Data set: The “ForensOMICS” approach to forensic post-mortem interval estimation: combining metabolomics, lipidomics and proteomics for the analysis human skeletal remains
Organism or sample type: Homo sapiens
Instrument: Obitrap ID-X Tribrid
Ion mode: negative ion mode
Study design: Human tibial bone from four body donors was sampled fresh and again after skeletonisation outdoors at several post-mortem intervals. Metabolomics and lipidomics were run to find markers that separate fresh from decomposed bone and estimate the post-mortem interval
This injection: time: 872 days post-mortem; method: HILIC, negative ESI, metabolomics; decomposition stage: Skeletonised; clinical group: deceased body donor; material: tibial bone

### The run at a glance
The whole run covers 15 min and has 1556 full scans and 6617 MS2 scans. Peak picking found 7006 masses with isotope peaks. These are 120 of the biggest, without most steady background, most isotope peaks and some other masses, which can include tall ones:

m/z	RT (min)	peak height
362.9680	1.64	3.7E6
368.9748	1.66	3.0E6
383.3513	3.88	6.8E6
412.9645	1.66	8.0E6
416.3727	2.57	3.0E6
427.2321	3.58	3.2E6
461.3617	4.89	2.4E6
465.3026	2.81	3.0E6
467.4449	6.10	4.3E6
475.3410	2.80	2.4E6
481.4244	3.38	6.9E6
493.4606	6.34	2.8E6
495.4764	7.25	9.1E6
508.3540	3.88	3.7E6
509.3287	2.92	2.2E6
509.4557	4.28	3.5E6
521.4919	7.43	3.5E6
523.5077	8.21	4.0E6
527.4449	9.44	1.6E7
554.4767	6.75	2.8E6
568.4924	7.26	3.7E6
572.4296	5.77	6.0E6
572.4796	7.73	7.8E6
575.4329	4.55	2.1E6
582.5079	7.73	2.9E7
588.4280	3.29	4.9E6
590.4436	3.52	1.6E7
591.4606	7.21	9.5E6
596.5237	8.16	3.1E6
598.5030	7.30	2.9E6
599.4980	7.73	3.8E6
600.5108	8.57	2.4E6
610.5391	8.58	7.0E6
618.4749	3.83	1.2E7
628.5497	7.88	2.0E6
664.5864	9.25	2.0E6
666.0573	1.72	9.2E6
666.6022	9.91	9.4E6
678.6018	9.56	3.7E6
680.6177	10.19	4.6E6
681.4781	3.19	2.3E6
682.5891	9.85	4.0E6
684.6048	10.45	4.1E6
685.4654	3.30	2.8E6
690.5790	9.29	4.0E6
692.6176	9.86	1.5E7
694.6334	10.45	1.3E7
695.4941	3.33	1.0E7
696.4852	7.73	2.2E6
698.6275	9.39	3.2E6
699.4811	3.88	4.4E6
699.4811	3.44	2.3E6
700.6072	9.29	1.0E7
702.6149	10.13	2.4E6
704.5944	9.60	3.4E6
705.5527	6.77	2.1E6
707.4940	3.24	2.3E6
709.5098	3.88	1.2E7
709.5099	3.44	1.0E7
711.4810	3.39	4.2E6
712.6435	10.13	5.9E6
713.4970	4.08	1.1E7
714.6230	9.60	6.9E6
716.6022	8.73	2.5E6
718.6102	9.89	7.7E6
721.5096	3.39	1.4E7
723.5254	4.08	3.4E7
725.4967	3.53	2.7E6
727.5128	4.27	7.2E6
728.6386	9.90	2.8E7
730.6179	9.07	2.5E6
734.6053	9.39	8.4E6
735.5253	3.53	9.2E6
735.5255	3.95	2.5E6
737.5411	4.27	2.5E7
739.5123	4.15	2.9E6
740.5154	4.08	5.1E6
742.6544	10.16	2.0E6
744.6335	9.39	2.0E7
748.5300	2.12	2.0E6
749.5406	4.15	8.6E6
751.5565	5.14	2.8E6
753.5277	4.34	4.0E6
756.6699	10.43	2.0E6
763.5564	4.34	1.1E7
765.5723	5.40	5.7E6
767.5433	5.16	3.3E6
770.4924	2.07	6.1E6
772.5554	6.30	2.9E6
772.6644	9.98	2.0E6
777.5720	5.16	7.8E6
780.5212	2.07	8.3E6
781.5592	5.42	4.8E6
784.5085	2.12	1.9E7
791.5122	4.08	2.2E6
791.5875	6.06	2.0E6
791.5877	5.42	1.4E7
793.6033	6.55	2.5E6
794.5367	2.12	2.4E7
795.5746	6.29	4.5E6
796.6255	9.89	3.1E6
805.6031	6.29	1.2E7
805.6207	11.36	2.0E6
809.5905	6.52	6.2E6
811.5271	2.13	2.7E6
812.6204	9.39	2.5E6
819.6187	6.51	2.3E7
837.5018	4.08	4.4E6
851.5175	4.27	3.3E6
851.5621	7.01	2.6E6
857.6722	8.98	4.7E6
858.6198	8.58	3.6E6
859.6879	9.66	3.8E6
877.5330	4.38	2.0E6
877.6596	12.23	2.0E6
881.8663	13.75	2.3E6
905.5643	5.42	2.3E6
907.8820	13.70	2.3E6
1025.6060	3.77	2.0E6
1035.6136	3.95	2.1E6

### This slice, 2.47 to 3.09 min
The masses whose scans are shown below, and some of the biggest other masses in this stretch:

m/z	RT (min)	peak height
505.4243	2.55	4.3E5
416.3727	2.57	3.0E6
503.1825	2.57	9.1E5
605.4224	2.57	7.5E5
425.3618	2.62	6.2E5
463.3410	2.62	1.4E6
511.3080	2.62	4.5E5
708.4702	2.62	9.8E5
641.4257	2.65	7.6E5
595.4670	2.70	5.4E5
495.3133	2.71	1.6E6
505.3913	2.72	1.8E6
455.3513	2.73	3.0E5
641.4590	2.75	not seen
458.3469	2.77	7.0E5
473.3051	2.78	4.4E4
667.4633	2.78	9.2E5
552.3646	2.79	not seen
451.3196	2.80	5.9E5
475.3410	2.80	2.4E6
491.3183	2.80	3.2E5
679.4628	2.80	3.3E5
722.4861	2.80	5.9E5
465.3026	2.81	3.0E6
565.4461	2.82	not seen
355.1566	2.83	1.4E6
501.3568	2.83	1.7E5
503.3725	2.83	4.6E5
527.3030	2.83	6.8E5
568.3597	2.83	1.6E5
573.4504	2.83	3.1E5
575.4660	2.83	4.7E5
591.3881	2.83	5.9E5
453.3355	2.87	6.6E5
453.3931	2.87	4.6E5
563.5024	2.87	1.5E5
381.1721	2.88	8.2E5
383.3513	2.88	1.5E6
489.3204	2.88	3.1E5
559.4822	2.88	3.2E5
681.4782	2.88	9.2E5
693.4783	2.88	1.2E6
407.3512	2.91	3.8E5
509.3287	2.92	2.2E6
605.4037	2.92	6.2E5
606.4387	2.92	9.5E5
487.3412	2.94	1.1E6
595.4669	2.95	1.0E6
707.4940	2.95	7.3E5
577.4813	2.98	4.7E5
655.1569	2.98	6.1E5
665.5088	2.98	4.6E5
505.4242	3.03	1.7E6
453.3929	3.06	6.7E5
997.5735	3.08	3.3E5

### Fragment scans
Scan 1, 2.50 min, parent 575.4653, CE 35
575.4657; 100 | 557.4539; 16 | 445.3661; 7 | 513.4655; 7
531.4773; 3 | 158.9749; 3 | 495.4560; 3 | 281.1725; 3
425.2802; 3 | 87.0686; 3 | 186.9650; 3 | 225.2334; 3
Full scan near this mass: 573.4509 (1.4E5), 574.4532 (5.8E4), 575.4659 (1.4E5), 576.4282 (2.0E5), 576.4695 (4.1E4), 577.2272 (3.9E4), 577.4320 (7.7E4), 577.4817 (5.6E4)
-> Tentative composition C36H63O5-. Estimated probability 0.65.
Peak assignments: 445.3661 C29H49O3- (loss of C7H14O2); 495.4560 C35H59O- (loss of CH4O4); 513.4655 C35H61O2- (loss of CH2O3); 557.4539 C36H61O4- (loss of H2O); 575.4657 C36H63O5- precursor

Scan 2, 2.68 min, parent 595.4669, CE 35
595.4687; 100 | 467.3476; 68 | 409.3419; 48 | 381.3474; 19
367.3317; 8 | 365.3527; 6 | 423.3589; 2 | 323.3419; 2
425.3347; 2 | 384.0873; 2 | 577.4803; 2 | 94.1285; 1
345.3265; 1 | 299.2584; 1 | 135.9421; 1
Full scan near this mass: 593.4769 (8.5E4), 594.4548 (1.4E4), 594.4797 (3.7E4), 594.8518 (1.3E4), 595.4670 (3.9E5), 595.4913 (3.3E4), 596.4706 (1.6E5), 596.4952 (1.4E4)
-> Tentative composition C34H63N2O6-. Estimated probability 0.62.
Peak assignments: 365.3527 C23H45N2O-; 367.3317 C22H43N2O2-; 381.3474 C23H45N2O2-; 409.3419 C24H45N2O3- (loss of C10H18O3); 467.3476 C26H47N2O5- (loss of C8H16O); 595.4687 C34H63N2O6- precursor

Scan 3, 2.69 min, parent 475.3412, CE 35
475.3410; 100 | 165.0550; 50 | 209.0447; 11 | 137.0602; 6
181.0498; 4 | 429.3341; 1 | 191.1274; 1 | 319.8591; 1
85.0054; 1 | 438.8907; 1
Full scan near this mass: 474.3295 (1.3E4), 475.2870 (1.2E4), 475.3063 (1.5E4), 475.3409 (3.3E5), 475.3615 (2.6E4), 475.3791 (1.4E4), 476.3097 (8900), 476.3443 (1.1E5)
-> Composition C29H47O5-; not identified further. Estimated probability 0.99.
Peak assignments: 137.0602 C8H9O2-; 165.0550 C9H9O3-; 181.0498 C9H9O4-; 209.0447 C10H9O5-; 475.3410 C29H47O5- precursor

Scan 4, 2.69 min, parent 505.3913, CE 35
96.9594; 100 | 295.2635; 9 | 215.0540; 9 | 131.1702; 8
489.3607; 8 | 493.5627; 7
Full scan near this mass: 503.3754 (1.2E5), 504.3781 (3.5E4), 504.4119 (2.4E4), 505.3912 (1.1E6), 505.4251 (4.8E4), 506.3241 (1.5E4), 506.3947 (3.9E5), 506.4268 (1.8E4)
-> Ranked ion formulas (unconfirmed): C28H57O5S-, score 0.43.

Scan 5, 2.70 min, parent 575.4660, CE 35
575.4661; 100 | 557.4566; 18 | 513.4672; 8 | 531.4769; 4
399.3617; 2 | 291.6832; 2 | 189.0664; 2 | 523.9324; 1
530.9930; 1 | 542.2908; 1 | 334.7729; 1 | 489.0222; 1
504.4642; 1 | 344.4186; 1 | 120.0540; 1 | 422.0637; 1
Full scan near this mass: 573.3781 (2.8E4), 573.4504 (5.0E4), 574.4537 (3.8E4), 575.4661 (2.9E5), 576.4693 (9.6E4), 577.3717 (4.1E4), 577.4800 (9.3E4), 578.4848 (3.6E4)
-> Tentative composition C36H63O5-.

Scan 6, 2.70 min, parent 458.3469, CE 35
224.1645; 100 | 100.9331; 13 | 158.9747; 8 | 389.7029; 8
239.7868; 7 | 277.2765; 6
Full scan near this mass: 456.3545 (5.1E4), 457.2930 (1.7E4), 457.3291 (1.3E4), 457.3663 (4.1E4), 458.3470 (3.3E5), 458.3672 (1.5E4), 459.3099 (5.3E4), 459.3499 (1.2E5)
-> Tentative composition C25H48NO6-. A better scan would help confirm this. Estimated probability 0.88.
Peak assignments: 224.1645 C13H22NO2-

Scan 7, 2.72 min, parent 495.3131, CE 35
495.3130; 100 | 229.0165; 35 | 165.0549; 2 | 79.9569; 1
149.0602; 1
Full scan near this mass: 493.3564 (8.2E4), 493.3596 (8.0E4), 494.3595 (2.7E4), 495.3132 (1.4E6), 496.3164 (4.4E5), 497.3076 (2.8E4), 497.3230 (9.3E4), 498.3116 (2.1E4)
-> Composition C28H47O5S-; not identified further. Estimated probability 0.92. Likely class: Prenol lipids.
Peak assignments: 165.0549 C9H9O3-; 229.0165 C9H9O5S-; 495.3130 C28H47O5S- precursor

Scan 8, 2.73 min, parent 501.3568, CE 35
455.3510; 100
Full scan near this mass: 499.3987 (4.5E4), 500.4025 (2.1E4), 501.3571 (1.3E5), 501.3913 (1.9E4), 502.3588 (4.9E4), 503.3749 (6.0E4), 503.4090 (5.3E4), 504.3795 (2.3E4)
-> Composition C31H49O5-; not identified further. Estimated probability 1.00. Likely class: Prenol lipids.
Peak assignments: 455.3510 C30H47O3- (loss of CH2O2)

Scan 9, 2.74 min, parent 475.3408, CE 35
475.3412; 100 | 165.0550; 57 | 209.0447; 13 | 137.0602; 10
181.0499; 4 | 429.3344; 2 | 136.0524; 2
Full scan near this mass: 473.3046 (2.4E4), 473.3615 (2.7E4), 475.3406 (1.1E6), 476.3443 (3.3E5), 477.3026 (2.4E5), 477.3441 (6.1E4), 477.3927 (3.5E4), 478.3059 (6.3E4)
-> Composition C29H47O5-; not identified further. Estimated probability 0.99.
Peak assignments: 137.0602 C8H9O2-; 165.0550 C9H9O3-; 181.0499 C9H9O4-; 209.0447 C10H9O5-; 475.3412 C29H47O5- precursor

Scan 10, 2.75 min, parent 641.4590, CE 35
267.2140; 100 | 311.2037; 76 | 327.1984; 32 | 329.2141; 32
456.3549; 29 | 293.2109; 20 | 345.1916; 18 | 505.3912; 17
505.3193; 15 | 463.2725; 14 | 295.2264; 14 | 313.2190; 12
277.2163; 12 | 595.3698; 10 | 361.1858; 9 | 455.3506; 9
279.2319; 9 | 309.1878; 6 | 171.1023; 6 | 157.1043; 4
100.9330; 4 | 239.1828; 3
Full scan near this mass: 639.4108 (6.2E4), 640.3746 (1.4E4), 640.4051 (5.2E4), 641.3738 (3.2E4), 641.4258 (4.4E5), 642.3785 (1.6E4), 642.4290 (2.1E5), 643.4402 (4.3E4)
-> Tentative composition C36H65O9-. A better scan would help confirm this.

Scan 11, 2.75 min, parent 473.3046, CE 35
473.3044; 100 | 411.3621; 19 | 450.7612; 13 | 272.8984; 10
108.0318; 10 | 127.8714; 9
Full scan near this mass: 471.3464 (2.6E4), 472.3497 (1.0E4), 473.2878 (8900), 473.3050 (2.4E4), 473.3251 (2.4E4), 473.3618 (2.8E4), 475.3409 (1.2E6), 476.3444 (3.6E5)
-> Composition C32H41O3-; not identified further. A better scan would help confirm this. The spectrum may be mixed.

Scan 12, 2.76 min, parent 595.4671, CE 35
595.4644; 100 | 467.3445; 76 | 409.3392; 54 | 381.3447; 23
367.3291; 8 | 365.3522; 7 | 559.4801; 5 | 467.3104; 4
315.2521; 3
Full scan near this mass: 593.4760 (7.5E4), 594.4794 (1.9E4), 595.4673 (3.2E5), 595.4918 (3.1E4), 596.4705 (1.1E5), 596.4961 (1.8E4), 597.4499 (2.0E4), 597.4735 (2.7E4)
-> Tentative composition C34H63N2O6-. A better scan would help confirm this.

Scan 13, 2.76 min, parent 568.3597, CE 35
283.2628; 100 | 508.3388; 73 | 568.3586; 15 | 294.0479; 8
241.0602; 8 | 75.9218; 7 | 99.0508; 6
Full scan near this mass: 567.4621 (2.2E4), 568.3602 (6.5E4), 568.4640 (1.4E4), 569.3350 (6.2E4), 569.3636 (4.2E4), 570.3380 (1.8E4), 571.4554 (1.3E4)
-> [M+HCOO]- of LPC 18:0, C26H54NO7P (rule-based lipid annotation). The spectrum gives chain length, not branching or attachment site.
Peak assignments: 283.2628 C18H35O2-; 508.3388 C25H51NO7P- (loss of C2H4O2); 568.3586 C27H55NO9P- precursor

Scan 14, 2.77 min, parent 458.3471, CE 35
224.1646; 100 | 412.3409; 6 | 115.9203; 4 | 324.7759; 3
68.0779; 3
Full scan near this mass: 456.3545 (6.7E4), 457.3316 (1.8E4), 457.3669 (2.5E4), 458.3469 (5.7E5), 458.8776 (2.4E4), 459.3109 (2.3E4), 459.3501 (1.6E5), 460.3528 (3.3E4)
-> Tentative composition C25H48NO6-. Estimated probability 0.90.
Peak assignments: 224.1646 C13H22NO2-; 412.3409 C24H46NO4- (loss of CH2O2)

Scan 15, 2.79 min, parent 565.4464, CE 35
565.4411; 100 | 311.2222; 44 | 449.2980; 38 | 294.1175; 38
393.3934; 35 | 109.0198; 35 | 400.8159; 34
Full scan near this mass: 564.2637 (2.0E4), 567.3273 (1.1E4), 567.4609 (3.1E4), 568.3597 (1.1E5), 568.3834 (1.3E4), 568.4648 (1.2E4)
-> Tentative composition C34H61O6-. A better scan would help confirm this.

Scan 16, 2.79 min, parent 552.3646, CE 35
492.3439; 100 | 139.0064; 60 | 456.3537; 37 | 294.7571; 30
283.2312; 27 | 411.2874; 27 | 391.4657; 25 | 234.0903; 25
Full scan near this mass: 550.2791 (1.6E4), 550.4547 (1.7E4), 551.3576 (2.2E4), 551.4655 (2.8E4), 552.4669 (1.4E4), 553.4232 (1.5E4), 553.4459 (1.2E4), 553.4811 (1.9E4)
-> Tentative composition C27H55NO8P-.

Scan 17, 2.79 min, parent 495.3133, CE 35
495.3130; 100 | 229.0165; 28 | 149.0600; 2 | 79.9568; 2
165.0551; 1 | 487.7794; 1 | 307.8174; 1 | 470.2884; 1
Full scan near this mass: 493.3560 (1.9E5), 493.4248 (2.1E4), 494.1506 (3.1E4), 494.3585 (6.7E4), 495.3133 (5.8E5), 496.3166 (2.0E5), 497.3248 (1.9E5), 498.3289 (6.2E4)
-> Composition C28H47O5S-; not identified further. Estimated probability 0.98. Likely class: Prenol lipids.
Peak assignments: 149.0600 C9H9O2-; 165.0551 C9H9O3-; 229.0165 C9H9O5S-; 495.3130 C28H47O5S- precursor

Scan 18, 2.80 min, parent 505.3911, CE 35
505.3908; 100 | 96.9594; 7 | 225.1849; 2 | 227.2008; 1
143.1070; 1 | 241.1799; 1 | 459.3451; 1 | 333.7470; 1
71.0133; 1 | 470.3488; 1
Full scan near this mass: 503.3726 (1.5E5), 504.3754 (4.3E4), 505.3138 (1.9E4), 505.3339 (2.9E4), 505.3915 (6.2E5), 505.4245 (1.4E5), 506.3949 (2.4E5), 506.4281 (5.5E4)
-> Ranked ion formulas (unconfirmed): C28H57O5S-, score 0.46.

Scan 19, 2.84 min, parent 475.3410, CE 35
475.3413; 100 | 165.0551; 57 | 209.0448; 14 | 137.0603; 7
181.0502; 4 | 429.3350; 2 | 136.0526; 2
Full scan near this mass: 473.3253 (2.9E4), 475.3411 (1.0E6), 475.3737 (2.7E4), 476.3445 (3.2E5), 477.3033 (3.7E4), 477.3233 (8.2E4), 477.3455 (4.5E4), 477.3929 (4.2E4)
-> Composition C29H47O5-; not identified further. Estimated probability 0.99.
Peak assignments: 137.0603 C8H9O2-; 165.0551 C9H9O3-; 181.0502 C9H9O4-; 209.0448 C10H9O5-; 475.3413 C29H47O5- precursor

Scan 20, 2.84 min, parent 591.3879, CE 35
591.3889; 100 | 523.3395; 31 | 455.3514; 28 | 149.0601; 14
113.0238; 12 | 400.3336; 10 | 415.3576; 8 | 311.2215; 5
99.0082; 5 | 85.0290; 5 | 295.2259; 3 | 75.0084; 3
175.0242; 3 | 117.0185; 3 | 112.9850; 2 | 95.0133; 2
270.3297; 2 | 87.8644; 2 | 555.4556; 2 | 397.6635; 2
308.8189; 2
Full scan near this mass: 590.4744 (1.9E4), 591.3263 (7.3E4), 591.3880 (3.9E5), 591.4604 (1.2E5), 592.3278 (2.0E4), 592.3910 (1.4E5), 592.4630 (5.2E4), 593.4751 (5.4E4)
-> Ion C34H55O8-, likely [M-H]- of C34H56O8; structure open. Estimated probability 0.79.
Peak assignments: 75.0084 C2H3O3-; 85.0290 C4H5O2-; 95.0133 C5H3O2-; 99.0082 C4H3O3-; 113.0238 C5H5O3-; 117.0185 C4H5O4-; 149.0601 C9H9O2-; 175.0242 C6H7O6-; 295.2259 C18H31O3-; 311.2215 C18H31O4-; 400.3336 C27H44O2-•; 455.3514 C30H47O3- (loss of C4H8O5); 523.3395 C33H47O5-; 591.3889 C34H55O8- precursor

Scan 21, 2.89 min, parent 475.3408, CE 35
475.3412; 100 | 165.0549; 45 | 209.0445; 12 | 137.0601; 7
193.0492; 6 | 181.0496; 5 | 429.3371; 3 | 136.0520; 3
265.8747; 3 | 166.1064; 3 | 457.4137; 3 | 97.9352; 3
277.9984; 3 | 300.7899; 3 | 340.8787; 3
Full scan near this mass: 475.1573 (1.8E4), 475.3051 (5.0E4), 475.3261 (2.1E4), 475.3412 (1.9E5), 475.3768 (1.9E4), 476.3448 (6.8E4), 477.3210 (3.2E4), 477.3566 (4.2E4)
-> Composition C29H47O5-; not identified further. Estimated probability 0.99.
Peak assignments: 137.0601 C8H9O2-; 165.0549 C9H9O3-; 181.0496 C9H9O4-; 193.0492 C10H9O4-; 209.0445 C10H9O5-; 475.3412 C29H47O5- precursor

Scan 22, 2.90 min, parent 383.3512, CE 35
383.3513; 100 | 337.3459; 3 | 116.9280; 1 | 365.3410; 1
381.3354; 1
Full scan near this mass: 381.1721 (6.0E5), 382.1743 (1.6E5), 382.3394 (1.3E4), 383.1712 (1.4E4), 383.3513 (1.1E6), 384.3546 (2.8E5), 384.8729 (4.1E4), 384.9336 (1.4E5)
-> Composition C24H47O3-; not identified further. Estimated probability 0.98. Likely class: Fatty Acyls.
Peak assignments: 337.3459 C23H45O- (loss of CH2O2); 365.3410 C24H45O2- (loss of H2O); 383.3513 C24H47O3- precursor

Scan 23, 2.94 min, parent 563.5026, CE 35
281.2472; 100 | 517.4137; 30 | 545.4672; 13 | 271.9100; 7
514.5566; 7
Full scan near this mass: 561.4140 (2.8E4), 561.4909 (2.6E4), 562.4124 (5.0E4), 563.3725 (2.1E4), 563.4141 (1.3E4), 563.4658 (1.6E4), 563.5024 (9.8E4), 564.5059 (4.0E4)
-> Composition C36H67O4-; not identified further. Estimated probability 1.00. Likely class: Fatty Acyls.
Peak assignments: 281.2472 C18H33O2-

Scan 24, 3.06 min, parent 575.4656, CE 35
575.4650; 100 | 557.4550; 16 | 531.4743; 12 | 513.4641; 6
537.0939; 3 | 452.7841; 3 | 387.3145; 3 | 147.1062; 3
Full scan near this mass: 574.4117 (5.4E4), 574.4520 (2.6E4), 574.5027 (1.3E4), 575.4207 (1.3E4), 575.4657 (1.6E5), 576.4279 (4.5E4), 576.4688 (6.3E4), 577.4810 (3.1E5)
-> Ion C36H63O5-, likely [M-H]- of C36H64O5; structure open. Estimated probability 0.96.
Peak assignments: 513.4641 C35H61O2- (loss of CH2O3); 531.4743 C35H63O3- (loss of CO2); 557.4550 C36H61O4- (loss of H2O); 575.4650 C36H63O5- precursor

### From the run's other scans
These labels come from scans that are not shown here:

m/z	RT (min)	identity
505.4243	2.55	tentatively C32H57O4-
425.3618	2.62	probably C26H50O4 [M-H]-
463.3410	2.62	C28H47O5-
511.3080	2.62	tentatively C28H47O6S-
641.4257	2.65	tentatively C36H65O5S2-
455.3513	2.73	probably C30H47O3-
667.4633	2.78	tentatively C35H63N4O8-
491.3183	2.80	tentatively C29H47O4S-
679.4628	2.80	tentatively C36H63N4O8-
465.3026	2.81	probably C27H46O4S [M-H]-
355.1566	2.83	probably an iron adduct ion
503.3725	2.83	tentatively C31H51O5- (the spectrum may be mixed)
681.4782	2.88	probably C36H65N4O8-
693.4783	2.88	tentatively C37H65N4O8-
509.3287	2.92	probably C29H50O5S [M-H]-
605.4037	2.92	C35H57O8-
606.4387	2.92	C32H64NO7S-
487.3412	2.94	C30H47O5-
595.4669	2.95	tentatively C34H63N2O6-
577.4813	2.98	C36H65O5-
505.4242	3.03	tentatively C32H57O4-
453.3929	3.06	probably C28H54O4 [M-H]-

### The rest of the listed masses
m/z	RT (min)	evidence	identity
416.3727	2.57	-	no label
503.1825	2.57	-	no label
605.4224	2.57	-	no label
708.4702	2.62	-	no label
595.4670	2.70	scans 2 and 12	tentatively C34H63N2O6-
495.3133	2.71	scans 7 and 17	C28H47O5S-
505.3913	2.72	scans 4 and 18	no label
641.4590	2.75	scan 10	tentatively C36H65O9- (not in the survey scan, so doubtful)
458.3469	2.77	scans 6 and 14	tentatively C25H48NO6-
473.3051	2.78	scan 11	probably C32H41O3- (the spectrum may be mixed)
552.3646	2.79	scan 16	tentatively C27H55NO8P- (not in the survey scan, so doubtful)
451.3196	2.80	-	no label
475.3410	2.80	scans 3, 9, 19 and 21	C29H47O5-
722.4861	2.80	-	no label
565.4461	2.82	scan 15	tentatively C34H61O6- (not in the survey scan, so doubtful)
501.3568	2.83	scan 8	C31H49O5-
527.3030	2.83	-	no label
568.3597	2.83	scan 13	LPC 18:0, C26H54NO7P [M+HCOO]-
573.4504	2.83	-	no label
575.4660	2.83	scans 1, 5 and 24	probably C36H64O5 [M-H]-
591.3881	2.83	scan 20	probably C34H56O8 [M-H]-
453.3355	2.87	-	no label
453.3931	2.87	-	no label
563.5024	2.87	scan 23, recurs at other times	C36H67O4- (perhaps background, or a peak's tail)
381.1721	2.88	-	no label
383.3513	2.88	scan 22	C24H47O3-
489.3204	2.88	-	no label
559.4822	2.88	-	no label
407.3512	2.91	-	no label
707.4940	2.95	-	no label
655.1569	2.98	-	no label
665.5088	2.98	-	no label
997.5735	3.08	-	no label